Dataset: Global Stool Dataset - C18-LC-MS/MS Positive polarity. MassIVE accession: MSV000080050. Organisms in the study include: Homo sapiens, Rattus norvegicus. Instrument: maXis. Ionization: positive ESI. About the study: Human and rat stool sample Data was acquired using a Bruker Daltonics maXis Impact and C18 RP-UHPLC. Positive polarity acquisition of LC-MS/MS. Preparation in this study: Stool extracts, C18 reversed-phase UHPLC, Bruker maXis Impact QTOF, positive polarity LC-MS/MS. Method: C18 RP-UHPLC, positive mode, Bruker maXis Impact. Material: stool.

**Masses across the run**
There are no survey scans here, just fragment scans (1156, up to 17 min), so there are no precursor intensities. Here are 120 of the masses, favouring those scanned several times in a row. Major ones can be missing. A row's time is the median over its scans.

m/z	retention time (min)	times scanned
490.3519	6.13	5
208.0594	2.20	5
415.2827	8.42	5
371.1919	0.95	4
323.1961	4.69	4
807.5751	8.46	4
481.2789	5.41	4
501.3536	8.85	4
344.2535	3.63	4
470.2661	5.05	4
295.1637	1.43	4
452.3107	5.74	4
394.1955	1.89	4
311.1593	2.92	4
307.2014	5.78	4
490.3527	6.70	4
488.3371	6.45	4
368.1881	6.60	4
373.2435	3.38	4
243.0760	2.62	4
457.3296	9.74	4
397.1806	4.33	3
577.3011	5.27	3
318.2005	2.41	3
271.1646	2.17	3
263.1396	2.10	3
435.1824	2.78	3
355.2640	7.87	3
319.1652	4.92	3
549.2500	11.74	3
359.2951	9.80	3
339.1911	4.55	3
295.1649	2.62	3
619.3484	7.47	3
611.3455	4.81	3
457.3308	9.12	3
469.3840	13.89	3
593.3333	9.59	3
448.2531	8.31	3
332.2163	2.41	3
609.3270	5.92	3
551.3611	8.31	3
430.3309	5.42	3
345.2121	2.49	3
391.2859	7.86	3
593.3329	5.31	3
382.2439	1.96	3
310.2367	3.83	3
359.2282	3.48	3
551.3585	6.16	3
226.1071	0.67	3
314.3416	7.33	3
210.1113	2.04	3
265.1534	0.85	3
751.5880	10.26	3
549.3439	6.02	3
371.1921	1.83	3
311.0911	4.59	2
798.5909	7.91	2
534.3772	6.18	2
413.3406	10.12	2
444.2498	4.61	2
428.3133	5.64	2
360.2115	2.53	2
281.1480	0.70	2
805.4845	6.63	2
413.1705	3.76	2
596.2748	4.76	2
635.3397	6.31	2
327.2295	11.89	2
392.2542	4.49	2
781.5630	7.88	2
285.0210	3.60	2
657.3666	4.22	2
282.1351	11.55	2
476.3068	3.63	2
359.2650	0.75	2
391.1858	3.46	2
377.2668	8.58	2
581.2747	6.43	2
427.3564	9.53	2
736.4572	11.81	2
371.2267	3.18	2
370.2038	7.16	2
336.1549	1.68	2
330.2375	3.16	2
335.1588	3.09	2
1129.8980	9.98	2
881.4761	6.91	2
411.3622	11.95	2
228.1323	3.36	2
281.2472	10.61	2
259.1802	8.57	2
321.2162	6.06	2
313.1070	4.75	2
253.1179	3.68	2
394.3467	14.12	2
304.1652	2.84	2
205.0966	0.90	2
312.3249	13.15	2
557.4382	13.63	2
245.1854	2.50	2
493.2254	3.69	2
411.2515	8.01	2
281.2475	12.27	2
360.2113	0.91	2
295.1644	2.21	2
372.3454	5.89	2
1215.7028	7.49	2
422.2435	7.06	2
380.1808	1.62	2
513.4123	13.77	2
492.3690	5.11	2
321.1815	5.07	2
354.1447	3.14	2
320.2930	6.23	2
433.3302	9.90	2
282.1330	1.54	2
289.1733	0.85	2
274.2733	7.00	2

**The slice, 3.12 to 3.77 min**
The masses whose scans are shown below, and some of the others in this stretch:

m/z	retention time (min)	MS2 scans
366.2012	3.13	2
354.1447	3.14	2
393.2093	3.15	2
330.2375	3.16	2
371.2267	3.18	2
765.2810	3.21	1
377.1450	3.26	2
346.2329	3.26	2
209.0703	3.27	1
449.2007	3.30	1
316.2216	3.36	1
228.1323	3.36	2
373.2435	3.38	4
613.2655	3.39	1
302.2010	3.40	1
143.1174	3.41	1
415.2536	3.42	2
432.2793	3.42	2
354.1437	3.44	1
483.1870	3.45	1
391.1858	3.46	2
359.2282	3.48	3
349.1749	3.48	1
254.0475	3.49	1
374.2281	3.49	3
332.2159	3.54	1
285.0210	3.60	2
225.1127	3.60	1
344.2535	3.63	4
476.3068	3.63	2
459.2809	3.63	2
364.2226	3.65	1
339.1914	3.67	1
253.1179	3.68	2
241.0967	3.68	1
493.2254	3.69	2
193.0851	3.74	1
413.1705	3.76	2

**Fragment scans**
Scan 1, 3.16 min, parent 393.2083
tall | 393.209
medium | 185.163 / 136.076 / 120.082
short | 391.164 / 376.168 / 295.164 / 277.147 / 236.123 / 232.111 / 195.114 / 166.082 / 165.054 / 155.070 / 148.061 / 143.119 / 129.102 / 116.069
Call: Low-mass fragments fit 143.119 C7H15N2O+, 116.069 C5H10NO2+. Formula: undetermined. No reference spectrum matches.

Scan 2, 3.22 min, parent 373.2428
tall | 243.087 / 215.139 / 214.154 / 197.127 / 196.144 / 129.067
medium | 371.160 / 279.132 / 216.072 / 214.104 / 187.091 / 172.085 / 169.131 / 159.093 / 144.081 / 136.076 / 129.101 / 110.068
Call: Ion C17H33N4O5+, likely [M+H]+ of C17H32N4O5; structure open. This scan alone may not settle the call.
Annotated peaks:
  129.101: C6H13N2O+
  136.076: C8H10NO+
  144.081: C10H10N+
  196.144: C10H18N3O+
  197.127: C10H17N2O2+
  214.154: C10H20N3O2+
  215.139: C10H19N2O3+

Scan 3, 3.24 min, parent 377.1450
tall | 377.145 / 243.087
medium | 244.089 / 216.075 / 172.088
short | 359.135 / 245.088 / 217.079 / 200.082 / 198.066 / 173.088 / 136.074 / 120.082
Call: [M+H]+ of C17H20N4O6. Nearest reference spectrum Riboflavin, Cc1cc2nc3c(=O)[nH]c(=O)nc-3n(CC(O)C(O)C(O)CO)c2cc1C; the fit is partial, so an isomer is as likely.
Annotated peaks:
  198.066: C11H8N3O+
  200.082: C11H10N3O+
  216.075: C11H10N3O2+
  245.088: C8H13N4O5+
  377.145: C17H21N4O6+ precursor

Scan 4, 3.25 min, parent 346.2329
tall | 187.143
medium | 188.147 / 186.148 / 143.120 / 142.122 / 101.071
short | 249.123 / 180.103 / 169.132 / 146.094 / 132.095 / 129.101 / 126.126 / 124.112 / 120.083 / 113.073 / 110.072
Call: Ion C16H32N3O5+, likely [M+H]+ of C16H31N3O5; structure open. Class: Polypeptides.
Ranked candidates for C16H31N3O5 [M+H]+:
  Thr-Ile-Leu, CCC(C)C(NC(=O)C(N)C(C)O)C(=O)NC(CC(C)C)C(=O)O 0.10
  Thr-Ile-Ile, CCC(C)C(NC(=O)C(NC(=O)C(N)C(C)O)C(C)CC)C(=O)O 0.08
  Thr-Leu-Ile, CCC(C)C(NC(=O)C(CC(C)C)NC(=O)C(N)C(C)O)C(=O)O 0.05
  Thr-Leu-Leu, CC(C)CC(NC(=O)C(CC(C)C)NC(=O)C(N)C(C)O)C(=O)O 0.04
  something else 0.73
Annotated peaks:
  101.071: C4H9N2O+
  126.126: C8H16N+
  129.101: C6H13N2O+
  142.122: C8H16NO+
  169.132: C9H17N2O+
  186.148: C10H20NO2+
  187.143: C9H19N2O2+

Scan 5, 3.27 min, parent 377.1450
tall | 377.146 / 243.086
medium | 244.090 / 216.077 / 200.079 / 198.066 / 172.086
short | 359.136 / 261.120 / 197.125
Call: Formula C17H20N4O6, ion [M+H]+. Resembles Riboflavin ([nH]1c(=O)nc2n(CC(O)C(O)C(O)CO)c3cc(C)c(C)cc3nc-2c1=O) but not peak for peak; possibly an isomer.
Annotated peaks:
  172.086: C10H10N3+
  198.066: C11H8N3O+
  359.136: C17H19N4O5+ loss of H2O
  377.146: C17H21N4O6+ precursor

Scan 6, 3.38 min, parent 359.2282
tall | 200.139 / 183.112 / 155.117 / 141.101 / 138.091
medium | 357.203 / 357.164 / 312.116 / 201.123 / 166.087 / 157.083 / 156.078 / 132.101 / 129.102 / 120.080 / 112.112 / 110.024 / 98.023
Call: [M+H]+ of C16H30N4O5; a weak lead is Asn-Ile-Leu, CCC(C)C(NC(=O)C(N)CC(N)=O)C(=O)NC(CC(C)C)C(=O)O or something close to it.
Annotated peaks:
  98.023: C4H4NO2+
  110.024: C5H4NO2+
  112.112: C7H14N+
  120.080: C8H10N+
  129.102: C6H13N2O+
  132.101: C6H14NO2+
  138.091: C8H12NO+
  141.101: C7H13N2O+
  155.117: C8H15N2O+
  166.087: C9H12NO2+
  183.112: C9H15N2O2+
  200.139: C9H18N3O2+
  201.123: C9H17N2O3+

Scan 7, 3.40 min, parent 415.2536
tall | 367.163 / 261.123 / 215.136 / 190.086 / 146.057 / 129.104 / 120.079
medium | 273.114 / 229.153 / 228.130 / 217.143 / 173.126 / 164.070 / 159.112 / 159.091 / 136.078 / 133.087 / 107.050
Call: Low-mass fragments fit 159.091 C10H11N2+, 107.050 C7H7O+. Formula: undetermined. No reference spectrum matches.

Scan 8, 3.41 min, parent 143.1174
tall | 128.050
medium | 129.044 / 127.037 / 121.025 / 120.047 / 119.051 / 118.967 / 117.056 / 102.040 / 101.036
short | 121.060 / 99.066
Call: Formula: undetermined. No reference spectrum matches.

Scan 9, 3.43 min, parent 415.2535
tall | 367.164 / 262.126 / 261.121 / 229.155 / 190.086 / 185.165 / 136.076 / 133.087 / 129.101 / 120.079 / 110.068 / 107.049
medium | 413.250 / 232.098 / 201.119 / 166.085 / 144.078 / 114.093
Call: Tentative composition C19H35N4O6+. This ion alone may not settle the call.
Annotated peaks:
  107.049: C7H7O+
  129.101: C6H13N2O+
  136.076: C8H10NO+
  166.085: C9H12NO2+
  185.165: C10H21N2O+
  190.086: C11H12NO2+
  229.155: C11H21N2O3+

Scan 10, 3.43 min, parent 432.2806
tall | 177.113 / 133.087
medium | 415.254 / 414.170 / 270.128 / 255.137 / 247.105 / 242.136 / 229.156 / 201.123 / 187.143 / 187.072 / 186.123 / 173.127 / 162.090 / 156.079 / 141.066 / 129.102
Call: Composition C18H42NO10+; not identified further. This scan alone may not settle the call.

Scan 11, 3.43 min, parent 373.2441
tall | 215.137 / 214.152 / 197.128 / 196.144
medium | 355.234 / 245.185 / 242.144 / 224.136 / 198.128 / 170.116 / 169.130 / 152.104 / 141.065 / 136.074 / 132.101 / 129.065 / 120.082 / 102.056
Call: Ion C17H33N4O5+, likely [M+H]+ of C17H32N4O5; structure open.
Annotated peaks:
  102.056: C4H8NO2+
  120.082: C8H10N+
  129.065: C5H9N2O2+
  132.101: C6H14NO2+
  141.065: C6H9N2O2+
  152.104: C4H14N3O3+
  170.116: C9H16NO2+
  196.144: C10H18N3O+
  197.128: C10H17N2O2+
  215.137: C10H19N2O3+
  245.185: C12H25N2O3+
  355.234: C17H31N4O4+ loss of H2O

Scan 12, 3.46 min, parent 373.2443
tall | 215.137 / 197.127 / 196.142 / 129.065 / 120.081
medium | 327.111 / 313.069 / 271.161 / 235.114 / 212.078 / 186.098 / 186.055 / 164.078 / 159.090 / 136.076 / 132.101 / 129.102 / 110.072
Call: Ion C17H33N4O5+, likely [M+H]+ of C17H32N4O5; structure open. This scan alone may not settle the call.
Annotated peaks:
  120.081: C8H10N+
  129.065: C5H9N2O2+
  129.102: C6H13N2O+
  132.101: C6H14NO2+
  136.076: C8H10NO+
  186.055: C11H8NO2+
  197.127: C10H17N2O2+
  215.137: C10H19N2O3+

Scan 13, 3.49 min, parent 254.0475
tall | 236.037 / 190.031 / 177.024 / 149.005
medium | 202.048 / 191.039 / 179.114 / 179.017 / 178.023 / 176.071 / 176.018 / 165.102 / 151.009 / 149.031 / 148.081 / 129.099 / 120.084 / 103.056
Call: Tentative composition C11H12NO4S+.

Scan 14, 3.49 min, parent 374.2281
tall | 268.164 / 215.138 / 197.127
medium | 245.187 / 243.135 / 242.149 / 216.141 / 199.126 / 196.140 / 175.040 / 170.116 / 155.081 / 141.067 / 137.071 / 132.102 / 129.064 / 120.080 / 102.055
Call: Ion C17H32N3O6+, likely [M+H]+ of C17H31N3O6; structure open.
Annotated peaks:
  102.055: C4H8NO2+
  120.080: C8H10N+
  129.064: C5H9N2O2+
  132.102: C6H14NO2+
  137.071: C7H9N2O+
  155.081: C7H11N2O2+
  170.116: C9H16NO2+
  175.040: C10H7O3+
  197.127: C10H17N2O2+
  215.138: C10H19N2O3+
  242.149: C11H20N3O3+
  243.135: C11H19N2O4+
  268.164: C13H22N3O3+

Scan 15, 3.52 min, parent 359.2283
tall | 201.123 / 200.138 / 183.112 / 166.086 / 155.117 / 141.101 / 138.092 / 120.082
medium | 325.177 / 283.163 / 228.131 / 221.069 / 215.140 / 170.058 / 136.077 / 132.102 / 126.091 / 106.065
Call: [M+H]+ of C16H30N4O5; a weak lead is Asn-Ile-Leu, CCC(C)C(NC(=O)C(N)CC(N)=O)C(=O)NC(CC(C)C)C(=O)O or something close to it. This scan alone may not settle the call.
Annotated peaks:
  106.065: C7H8N+
  120.082: C8H10N+
  126.091: C7H12NO+
  132.102: C6H14NO2+
  138.092: C8H12NO+
  141.101: C7H13N2O+
  155.117: C8H15N2O+
  166.086: C9H12NO2+
  183.112: C9H15N2O2+
  200.138: C9H18N3O2+
  201.123: C9H17N2O3+
  215.140: C10H19N2O3+
  283.163: C14H23N2O4+ loss of C2H8N2O

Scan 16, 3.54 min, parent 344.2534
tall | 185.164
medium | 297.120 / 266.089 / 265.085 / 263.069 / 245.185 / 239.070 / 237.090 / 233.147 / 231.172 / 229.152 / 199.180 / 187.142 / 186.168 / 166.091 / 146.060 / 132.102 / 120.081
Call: Composition C17H34N3O4+; not identified further. This scan alone may not settle the call. Some main peaks are unassigned, so the spectrum may be mixed.

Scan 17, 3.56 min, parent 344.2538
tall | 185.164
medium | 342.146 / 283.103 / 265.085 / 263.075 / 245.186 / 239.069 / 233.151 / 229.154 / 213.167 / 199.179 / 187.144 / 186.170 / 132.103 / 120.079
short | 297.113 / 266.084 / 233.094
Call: Ion C17H34N3O4+, likely [M+H]+ of C17H33N3O4; structure open.
Annotated peaks:
  120.079: C8H10N+
  132.103: C6H14NO2+
  185.164: C10H21N2O+
  187.144: C9H19N2O2+
  199.179: C11H23N2O+
  229.154: C11H21N2O3+
  233.151: C10H21N2O4+
  245.186: C12H25N2O3+ loss of C5H9NO

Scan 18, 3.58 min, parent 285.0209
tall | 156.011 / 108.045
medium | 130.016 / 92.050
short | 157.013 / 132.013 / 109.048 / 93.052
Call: Formula C10H9ClN4O2S, ion [M+H]+. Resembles Sulfachloropyridazine (Nc1ccc(S(=O)(=O)Nc2ccc(Cl)nn2)cc1) but not peak for peak; possibly an isomer.
Annotated peaks:
  92.050: C6H6N+
  108.045: C6H6NO+
  130.016: C4H5ClN3+
  156.011: C6H6NO2S+

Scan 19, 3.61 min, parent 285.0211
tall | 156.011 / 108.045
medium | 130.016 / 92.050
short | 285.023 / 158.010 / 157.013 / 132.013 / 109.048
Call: [M+H]+ of Sulfachloropyridazine (C10H9ClN4O2S); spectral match. Nc1ccc(S(=O)(=O)Nc2ccc(Cl)nn2)cc1.
Annotated peaks:
  92.050: C6H6N+
  108.045: C6H6NO+
  130.016: C4H5ClN3+
  156.011: C6H6NO2S+
  285.023: C10H10ClN4O2S+ precursor

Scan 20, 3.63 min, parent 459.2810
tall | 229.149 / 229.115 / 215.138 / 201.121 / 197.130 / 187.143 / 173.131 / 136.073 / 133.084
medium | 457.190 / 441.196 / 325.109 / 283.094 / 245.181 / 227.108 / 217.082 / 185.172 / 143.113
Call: Tentative composition C20H43O11+. This ion alone may not settle the call. Some main peaks are unassigned, so the spectrum may be mixed.

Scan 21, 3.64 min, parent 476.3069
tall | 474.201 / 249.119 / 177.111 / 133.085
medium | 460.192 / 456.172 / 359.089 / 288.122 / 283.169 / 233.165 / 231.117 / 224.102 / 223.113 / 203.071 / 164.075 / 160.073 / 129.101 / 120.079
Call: Tentative composition C20H46NO11+. This scan alone may not settle the call. Some main peaks are unassigned, so the spectrum may be mixed.

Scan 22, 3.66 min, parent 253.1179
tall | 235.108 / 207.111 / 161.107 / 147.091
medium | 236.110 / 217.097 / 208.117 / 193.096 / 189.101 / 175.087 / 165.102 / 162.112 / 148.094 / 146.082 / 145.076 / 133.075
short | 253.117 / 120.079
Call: Ion C12H17N2O4+, likely [M+H]+ of C12H16N2O4; structure open.
Ranked candidates for C12H16N2O4 [M+H]+:
  3-ethyl-2,5-pyrazinedipropanoic acid, CCc1nc(CCC(=O)O)cnc1CCC(=O)O 0.43
  Cc1nc(CCC(=O)O)c(C)nc1CCC(=O)O 0.11
  O=C(O)CCCc1cnc(CCCC(=O)O)cn1 (in silico) 0.03
  something else 0.43
Annotated peaks:
  120.079: C8H10N+
  133.075: C8H9N2+
  145.076: C9H9N2+
  147.091: C9H11N2+
  161.107: C10H13N2+ loss of C2H4O4
  165.102: C9H13N2O+ loss of C3H4O3
  175.087: C10H11N2O+ loss of C2H6O3
  189.101: C11H13N2O+ loss of CH2O2 + H2O
  193.096: C10H13N2O2+ loss of C2H4O2
  207.111: C11H15N2O2+ loss of CH2O2
  217.097: C12H13N2O2+ loss of 2 H2O
  235.108: C12H15N2O3+ loss of H2O
  253.117: C12H17N2O4+ precursor

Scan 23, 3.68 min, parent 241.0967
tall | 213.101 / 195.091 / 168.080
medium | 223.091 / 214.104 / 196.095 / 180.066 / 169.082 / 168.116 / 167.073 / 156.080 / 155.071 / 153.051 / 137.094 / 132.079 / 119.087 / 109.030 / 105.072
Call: Ion C14H13N2O2+, likely [M+H]+ of C14H12N2O2; structure open.
Annotated peaks:
  156.080: C11H10N+ loss of C3H3NO2
  168.080: C12H10N+ loss of C2H3NO2
  195.091: C13H11N2+ loss of CH2O2
  213.101: C13H13N2O+ loss of CO

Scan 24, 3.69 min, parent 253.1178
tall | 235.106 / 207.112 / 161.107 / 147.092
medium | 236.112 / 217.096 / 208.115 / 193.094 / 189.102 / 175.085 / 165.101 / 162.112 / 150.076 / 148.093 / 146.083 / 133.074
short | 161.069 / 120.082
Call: Ion C12H17N2O4+, likely [M+H]+ of C12H16N2O4; structure open.
Ranked candidates for C12H16N2O4 [M+H]+:
  3-ethyl-2,5-pyrazinedipropanoic acid, CCc1nc(CCC(=O)O)cnc1CCC(=O)O 0.43
  Cc1nc(CCC(=O)O)c(C)nc1CCC(=O)O 0.11
  O=C(O)CCCc1cnc(CCCC(=O)O)cn1 (in silico) 0.03
  something else 0.43
Annotated peaks:
  147.092: C9H11N2+
  150.076: C5H12NO4+
  161.069: C9H9N2O+ loss of C3H8O3
  161.107: C10H13N2+ loss of C2H4O4
  165.101: C9H13N2O+ loss of C3H4O3
  189.102: C11H13N2O+ loss of CH2O2 + H2O
  207.112: C11H15N2O2+ loss of CH2O2
  217.096: C12H13N2O2+ loss of 2 H2O
  235.106: C12H15N2O3+ loss of H2O

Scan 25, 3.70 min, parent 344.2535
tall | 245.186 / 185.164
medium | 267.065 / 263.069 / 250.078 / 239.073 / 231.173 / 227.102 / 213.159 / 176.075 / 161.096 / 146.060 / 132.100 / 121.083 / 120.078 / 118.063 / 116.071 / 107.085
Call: Tentative composition C17H34N3O4+.
Ranked candidates for C17H33N3O4 [M+H]+:
  Val-Ile-Leu, CCC(C)C(NC(=O)C(N)C(C)C)C(=O)NC(CC(C)C)C(=O)O 0.06
  Val-Ile-Ile, CCC(C)C(NC(=O)C(NC(=O)C(N)C(C)C)C(C)CC)C(=O)O 0.04
  Leu-Val-Ile, CCC(C)C(NC(=O)C(NC(=O)C(N)CC(C)C)C(C)C)C(=O)O 0.04
  something else 0.86
Annotated peaks:
  107.085: C8H11+
  116.071: C5H10NO2+
  146.060: C9H8NO+
  161.096: C11H13O+
  185.164: C10H21N2O+
  213.159: C11H21N2O2+
  231.173: C16H23O+
  245.186: C12H25N2O3+ loss of C5H9NO

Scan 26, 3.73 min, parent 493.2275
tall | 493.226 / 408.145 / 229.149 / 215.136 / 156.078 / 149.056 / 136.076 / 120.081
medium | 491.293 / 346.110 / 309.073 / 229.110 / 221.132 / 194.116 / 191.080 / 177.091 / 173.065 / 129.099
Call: Low-mass fragments fit 120.081 C8H10N+. Formula: undetermined. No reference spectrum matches.

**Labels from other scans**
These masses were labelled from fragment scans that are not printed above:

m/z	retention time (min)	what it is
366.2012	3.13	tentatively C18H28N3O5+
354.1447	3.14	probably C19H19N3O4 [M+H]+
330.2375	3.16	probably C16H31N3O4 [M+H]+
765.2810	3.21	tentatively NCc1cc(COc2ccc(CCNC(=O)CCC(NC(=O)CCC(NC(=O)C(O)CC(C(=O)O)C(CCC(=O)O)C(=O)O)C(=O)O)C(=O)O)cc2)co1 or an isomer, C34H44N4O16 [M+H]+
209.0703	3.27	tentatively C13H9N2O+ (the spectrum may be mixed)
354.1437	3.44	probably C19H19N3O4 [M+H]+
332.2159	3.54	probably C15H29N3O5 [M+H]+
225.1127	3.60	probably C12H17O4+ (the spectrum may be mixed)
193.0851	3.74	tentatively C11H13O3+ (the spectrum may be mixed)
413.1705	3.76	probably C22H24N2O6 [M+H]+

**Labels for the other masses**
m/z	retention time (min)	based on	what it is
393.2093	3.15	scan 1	unassigned
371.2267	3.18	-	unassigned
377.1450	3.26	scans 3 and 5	tentatively Riboflavin or an isomer, C17H20N4O6 [M+H]+
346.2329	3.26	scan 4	probably C16H31N3O5 [M+H]+
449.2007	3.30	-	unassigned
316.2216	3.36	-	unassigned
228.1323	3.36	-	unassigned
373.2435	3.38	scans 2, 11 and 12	probably C17H32N4O5 [M+H]+
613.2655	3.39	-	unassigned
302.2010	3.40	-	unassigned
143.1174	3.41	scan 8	unassigned
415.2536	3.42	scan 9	tentatively C19H35N4O6+
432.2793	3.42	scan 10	probably C18H42NO10+, in a PEG-type series, so probably a contaminant
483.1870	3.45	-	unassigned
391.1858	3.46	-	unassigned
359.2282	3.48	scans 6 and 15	tentatively Asn-Ile-Leu or an isomer, C16H30N4O5 [M+H]+
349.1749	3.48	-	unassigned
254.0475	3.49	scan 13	tentatively C11H12NO4S+
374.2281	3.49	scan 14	probably C17H31N3O6 [M+H]+
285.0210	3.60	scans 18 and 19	putatively Sulfachloropyridazine, C10H9ClN4O2S [M+H]+, often an added standard
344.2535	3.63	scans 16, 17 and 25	probably C17H33N3O4 [M+H]+
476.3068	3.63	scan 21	tentatively C20H46NO11+ (the spectrum may be mixed), in a PEG-type series, so probably a contaminant
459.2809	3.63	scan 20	tentatively C20H43O11+ (the spectrum may be mixed)
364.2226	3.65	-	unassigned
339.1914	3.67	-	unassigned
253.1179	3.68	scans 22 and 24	probably C12H16N2O4 [M+H]+
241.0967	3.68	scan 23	probably C14H12N2O2 [M+H]+
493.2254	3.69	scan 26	unassigned